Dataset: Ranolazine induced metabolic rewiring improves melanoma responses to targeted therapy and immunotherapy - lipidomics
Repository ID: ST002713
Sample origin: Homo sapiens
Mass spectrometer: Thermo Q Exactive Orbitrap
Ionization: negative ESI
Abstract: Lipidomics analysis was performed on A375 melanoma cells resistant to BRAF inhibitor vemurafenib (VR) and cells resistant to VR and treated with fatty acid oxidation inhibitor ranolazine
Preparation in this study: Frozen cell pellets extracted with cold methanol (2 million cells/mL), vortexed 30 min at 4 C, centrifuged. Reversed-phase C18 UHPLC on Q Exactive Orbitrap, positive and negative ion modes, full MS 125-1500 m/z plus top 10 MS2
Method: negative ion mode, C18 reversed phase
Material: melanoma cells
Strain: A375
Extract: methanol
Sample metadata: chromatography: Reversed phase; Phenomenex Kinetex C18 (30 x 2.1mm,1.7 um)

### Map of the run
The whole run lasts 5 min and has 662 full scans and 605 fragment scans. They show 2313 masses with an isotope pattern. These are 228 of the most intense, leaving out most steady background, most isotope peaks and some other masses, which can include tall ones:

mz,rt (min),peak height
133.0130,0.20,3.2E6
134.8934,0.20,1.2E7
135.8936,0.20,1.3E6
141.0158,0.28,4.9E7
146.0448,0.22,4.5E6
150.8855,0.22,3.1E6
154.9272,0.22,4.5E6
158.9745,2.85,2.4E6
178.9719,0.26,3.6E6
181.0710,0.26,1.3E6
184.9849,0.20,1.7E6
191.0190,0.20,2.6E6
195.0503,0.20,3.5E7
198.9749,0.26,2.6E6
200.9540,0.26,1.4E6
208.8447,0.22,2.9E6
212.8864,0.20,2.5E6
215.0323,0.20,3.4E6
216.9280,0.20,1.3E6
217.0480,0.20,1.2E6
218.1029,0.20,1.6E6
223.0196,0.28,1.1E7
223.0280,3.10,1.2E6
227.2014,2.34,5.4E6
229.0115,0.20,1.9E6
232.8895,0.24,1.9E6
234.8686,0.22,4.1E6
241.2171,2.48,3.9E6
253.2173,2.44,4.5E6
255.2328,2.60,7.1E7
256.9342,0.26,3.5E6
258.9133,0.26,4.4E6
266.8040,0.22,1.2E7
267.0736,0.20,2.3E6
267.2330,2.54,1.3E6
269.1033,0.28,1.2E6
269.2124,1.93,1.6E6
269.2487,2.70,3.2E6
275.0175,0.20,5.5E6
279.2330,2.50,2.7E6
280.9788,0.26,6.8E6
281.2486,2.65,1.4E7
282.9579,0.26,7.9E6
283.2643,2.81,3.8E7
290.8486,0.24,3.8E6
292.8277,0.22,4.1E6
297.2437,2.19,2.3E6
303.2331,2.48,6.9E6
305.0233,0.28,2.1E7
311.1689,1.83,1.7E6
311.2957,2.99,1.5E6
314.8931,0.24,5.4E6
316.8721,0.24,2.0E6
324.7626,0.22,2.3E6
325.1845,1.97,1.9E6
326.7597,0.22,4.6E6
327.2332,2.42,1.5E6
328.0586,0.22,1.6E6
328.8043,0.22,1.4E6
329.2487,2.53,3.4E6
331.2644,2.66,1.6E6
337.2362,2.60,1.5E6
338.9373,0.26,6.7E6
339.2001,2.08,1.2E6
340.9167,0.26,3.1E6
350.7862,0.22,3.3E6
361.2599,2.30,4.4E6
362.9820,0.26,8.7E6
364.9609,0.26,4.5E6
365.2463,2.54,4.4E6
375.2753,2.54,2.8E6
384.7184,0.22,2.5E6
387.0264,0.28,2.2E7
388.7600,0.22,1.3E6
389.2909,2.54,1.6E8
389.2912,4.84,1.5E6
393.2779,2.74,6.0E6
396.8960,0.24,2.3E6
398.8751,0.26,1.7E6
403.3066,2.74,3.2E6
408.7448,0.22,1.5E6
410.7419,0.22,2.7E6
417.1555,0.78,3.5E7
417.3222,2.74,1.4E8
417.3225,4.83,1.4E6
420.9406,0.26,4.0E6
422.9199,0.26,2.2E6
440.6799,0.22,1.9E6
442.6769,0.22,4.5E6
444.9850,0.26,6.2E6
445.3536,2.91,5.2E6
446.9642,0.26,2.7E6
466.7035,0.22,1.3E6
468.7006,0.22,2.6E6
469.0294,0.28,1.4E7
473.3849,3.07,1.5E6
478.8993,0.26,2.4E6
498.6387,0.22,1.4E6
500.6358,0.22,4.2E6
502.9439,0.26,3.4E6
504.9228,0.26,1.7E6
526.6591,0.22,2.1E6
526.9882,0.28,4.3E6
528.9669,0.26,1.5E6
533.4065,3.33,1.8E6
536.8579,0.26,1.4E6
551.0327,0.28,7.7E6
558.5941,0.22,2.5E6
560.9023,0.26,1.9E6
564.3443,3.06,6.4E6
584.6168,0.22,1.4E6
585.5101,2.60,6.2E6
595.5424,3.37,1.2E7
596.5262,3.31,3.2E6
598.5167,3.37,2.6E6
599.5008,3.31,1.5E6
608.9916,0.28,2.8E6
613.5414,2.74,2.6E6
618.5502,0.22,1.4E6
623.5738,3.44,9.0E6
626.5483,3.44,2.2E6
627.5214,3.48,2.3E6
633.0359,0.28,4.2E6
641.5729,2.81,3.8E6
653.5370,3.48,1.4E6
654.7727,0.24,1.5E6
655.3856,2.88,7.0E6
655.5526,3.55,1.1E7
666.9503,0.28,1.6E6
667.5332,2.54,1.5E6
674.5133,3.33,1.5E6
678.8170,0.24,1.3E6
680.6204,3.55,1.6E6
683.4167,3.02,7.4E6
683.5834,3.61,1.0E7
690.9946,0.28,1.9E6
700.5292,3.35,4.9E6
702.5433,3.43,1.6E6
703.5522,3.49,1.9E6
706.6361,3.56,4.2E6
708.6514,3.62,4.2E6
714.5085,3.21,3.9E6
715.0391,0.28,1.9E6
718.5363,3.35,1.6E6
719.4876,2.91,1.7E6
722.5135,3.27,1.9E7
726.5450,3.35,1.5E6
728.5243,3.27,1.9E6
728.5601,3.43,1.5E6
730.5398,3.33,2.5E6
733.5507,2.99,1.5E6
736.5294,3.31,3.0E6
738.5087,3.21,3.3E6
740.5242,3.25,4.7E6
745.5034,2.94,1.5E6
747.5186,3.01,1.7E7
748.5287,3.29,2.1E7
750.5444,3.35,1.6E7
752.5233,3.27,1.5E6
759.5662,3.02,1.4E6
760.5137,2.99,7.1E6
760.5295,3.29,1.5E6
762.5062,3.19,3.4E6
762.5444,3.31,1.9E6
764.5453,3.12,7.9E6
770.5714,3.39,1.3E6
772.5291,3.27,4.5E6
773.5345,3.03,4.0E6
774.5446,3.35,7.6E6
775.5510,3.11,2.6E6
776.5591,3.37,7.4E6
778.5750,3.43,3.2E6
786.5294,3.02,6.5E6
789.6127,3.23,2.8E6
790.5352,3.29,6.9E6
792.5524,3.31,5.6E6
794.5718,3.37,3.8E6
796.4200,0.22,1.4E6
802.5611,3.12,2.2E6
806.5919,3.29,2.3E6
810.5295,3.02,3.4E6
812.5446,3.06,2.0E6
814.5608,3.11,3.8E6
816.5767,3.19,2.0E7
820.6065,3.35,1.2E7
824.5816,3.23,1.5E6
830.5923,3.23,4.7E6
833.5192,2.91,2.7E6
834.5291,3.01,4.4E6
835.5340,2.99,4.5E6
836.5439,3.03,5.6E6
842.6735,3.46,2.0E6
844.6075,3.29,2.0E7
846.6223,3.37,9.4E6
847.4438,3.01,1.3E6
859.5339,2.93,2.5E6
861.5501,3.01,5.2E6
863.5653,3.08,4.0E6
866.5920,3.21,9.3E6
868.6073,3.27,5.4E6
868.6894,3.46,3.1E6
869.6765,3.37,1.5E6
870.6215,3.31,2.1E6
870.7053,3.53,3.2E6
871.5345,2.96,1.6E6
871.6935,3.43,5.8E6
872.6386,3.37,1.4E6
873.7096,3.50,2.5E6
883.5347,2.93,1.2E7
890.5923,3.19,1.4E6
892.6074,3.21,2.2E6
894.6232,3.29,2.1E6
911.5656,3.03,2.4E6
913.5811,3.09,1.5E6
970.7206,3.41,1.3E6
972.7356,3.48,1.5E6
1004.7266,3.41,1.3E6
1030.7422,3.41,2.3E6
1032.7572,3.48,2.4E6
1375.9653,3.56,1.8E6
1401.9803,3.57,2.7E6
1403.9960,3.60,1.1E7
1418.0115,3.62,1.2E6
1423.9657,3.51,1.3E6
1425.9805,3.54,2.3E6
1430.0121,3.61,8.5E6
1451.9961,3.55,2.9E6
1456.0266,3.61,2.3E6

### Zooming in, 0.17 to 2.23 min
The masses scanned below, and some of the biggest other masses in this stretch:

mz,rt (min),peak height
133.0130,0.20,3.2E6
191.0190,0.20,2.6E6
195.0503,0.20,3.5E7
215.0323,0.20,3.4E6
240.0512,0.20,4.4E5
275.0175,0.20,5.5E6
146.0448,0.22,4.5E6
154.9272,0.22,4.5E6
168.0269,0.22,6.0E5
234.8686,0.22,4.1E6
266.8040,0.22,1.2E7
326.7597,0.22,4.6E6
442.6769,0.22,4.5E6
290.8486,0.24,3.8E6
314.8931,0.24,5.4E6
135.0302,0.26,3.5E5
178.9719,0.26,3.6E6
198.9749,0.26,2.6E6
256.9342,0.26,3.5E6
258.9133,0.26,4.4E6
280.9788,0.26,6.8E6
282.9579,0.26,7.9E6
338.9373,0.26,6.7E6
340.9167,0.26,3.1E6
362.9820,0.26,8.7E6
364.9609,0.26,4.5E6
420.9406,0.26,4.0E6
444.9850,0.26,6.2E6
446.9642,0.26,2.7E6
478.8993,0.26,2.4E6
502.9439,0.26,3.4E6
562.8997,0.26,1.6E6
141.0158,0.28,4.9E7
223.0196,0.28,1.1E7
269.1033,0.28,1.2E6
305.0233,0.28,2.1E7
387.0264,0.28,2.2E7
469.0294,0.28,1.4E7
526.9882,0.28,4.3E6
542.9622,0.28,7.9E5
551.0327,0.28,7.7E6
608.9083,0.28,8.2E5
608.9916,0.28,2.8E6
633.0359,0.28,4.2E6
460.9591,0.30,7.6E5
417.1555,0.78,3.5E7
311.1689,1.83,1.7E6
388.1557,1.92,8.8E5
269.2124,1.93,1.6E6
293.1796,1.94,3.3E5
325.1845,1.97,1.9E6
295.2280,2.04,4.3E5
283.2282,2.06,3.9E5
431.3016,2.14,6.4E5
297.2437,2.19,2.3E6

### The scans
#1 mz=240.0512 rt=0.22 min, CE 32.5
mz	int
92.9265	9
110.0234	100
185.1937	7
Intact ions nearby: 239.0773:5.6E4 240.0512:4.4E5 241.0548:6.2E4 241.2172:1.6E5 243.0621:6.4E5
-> The ion is C10H10NO6-. This scan alone may not settle the call.

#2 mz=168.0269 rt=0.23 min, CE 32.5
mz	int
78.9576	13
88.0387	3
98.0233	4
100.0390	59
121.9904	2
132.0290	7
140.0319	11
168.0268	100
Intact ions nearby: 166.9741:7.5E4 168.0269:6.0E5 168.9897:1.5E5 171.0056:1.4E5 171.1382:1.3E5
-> Probably not a sample metabolite as such: salt cluster ion, C5H7NO4Na-.

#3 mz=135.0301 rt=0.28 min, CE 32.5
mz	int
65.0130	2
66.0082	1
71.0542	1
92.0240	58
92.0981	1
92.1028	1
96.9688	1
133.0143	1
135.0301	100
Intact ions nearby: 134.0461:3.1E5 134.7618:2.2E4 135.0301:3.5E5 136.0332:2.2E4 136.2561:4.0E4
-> The ion is C4H7O5-. This ion alone may not settle the call.

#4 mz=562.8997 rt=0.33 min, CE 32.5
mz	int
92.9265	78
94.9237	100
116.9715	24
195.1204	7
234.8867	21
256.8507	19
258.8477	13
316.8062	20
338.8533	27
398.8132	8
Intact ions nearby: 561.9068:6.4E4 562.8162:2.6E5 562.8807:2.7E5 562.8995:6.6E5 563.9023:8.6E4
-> Reads as inorganic or metal-containing ion.

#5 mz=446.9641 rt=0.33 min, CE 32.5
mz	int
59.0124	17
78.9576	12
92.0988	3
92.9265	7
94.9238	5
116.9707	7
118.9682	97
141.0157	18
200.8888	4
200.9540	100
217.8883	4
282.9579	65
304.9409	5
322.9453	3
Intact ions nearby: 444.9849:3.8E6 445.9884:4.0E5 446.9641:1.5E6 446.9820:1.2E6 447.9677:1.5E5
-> Reads as inorganic or metal-containing ion.

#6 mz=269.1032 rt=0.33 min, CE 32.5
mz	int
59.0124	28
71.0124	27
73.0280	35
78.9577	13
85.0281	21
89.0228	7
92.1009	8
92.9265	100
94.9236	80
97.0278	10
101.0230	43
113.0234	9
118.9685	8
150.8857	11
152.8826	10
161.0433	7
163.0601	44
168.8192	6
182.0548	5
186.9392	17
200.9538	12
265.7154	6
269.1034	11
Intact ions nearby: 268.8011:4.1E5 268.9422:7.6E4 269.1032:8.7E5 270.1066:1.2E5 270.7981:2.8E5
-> Assigned product ions: 163.0601 C6H11O5-, 113.0234 C5H5O3-. Ion C13H17O6-, likely [M-H]- of C13H18O6; structure open. Much of the strong signal is not assigned to this ion.

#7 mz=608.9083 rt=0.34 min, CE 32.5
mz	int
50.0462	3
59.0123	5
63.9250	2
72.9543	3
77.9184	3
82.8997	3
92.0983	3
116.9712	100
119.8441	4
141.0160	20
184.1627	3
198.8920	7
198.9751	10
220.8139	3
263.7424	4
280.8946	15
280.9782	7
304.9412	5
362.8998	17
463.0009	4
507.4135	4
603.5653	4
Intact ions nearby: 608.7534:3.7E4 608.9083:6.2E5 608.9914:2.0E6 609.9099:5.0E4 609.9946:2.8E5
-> Reads as inorganic or metal-containing ion. The spectrum may be mixed.

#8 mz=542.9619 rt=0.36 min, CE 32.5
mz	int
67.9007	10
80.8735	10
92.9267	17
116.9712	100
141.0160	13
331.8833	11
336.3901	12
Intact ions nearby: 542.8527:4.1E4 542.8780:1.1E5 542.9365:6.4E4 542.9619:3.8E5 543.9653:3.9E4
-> Reads as inorganic or metal-containing ion.

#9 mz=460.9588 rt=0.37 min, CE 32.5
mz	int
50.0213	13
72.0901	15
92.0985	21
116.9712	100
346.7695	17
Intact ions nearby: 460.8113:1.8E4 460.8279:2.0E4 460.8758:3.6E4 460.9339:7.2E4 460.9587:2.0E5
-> Reads as inorganic or metal-containing ion. This scan alone may not settle the call.

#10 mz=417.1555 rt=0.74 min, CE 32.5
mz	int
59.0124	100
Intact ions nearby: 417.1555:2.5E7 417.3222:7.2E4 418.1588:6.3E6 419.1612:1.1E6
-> The ion is C22H25O8-. This scan alone may not settle the call.

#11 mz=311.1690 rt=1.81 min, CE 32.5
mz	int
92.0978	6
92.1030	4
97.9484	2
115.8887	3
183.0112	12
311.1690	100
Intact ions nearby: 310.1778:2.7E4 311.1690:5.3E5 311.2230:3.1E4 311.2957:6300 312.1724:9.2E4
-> [M-H]- of C17H28O3S; a weak lead is C11-LAS, CCCCCCC(CCCC)c1ccc(S(=O)(=O)O)cc1 or something close to it.

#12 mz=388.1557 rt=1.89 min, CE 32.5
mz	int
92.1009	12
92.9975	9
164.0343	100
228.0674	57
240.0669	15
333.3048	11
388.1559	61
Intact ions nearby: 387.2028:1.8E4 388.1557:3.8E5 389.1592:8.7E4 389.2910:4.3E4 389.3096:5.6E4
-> Best ion formula, uncertain: C24H22NO4-. This scan alone may not settle the call.

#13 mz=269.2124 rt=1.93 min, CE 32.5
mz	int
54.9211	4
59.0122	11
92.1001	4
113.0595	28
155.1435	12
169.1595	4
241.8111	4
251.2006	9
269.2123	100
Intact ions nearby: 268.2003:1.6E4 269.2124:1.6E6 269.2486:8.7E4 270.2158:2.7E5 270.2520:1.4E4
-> Peaks explained: 251.2006 C16H27O2-, 169.1595 C11H21O-, 155.1435 C10H19O-. The ion is C16H29O3-.

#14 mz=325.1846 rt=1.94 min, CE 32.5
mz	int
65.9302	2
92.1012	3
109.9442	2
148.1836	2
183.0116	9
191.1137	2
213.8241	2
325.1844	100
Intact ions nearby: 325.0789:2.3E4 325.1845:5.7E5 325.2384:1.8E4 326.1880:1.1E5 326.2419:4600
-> The ion is C18H29O3S-. This scan alone may not settle the call.

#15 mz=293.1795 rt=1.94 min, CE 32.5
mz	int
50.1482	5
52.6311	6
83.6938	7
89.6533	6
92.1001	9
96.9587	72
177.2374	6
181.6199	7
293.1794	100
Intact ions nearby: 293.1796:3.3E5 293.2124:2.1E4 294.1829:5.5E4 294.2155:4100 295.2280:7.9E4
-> Ion C14H29O4S-, likely [M-H]- of C14H30O4S; structure open.

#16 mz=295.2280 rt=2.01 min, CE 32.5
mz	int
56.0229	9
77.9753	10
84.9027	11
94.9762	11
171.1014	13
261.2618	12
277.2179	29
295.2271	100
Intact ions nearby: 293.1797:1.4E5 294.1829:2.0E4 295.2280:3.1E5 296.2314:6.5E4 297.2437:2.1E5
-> The ion is C18H31O3-.

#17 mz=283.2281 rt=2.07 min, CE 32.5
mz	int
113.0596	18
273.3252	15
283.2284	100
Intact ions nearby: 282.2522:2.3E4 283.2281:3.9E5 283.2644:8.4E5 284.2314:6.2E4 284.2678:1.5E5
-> Best ion formula, uncertain: C17H31O3-. This scan alone may not settle the call. The spectrum may be mixed.
Ranked candidates for C17H32O3 [M-H]-:
  4-hydroxy-5-tridecyloxolan-2-one, CCCCCCCCCCCCCC1OC(=O)CC1O, p=6%
  Avocadyne, C#CCCCCCCCCCCCC(O)CC(O)CO, p=3%
  heptadeca-6,16-diene-1,2,4-triol, C=CCCCCCCCCC=CCC(O)CC(O)CO, p=3%
  not listed, p=88%

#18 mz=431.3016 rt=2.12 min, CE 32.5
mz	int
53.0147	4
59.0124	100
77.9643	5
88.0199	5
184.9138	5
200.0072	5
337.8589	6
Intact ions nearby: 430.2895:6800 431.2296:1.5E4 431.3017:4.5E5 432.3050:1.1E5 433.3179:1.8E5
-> Best ion formula, uncertain: C23H43O7-.

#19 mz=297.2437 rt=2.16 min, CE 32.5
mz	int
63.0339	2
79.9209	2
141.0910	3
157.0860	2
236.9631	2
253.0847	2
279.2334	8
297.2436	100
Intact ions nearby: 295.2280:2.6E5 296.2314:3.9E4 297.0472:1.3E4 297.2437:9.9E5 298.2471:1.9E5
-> Fragment formulas: 157.0860 C8H13O3-, 141.0910 C8H13O2-. Ion C18H33O3-, likely [M-H]- of C18H34O3; structure open.

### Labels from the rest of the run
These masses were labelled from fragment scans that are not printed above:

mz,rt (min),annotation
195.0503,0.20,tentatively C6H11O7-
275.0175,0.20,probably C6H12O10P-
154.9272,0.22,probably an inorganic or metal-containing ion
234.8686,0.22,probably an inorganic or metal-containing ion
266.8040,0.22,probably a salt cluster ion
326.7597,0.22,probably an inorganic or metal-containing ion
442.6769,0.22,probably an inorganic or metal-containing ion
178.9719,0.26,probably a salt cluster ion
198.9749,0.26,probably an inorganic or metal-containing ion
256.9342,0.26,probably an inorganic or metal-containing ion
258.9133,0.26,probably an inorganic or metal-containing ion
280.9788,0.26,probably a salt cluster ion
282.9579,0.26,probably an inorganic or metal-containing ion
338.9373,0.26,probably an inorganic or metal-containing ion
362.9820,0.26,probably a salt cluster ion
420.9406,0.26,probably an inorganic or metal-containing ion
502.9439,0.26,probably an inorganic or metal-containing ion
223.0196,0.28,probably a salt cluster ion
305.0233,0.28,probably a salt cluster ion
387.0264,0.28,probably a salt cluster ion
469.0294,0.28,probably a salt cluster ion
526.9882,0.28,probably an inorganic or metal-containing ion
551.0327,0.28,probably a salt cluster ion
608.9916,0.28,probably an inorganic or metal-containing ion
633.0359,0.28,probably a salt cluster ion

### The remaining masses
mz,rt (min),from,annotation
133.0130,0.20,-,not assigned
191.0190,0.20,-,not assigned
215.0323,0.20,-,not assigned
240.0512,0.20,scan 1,probably C10H10NO6-
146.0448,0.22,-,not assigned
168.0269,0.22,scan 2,probably a salt cluster ion
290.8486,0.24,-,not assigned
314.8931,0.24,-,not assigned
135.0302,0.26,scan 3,probably C4H7O5-
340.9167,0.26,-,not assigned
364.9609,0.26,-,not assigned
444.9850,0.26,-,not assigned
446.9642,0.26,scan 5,probably an inorganic or metal-containing ion
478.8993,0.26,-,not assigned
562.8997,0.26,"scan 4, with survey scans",probably an isotope peak of 560.9023
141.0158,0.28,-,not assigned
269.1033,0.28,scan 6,probably C13H18O6 [M-H]- (the spectrum may be mixed)
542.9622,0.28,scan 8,probably an inorganic or metal-containing ion
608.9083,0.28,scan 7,probably an inorganic or metal-containing ion
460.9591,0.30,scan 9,probably an inorganic or metal-containing ion
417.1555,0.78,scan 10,probably C22H25O8-
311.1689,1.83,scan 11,"tentatively C11-LAS or an isomer, C17H28O3S [M-H]-, usually a lab contaminant"
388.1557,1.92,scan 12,tentatively C24H22NO4-
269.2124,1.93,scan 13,probably C16H29O3-
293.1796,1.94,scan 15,probably C14H30O4S [M-H]-
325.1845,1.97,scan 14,probably C18H29O3S-
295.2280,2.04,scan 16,probably C18H31O3-
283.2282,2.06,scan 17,tentatively C17H31O3- (the spectrum may be mixed)
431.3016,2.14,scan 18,tentatively C23H43O7-
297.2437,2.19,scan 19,probably C18H34O3 [M-H]-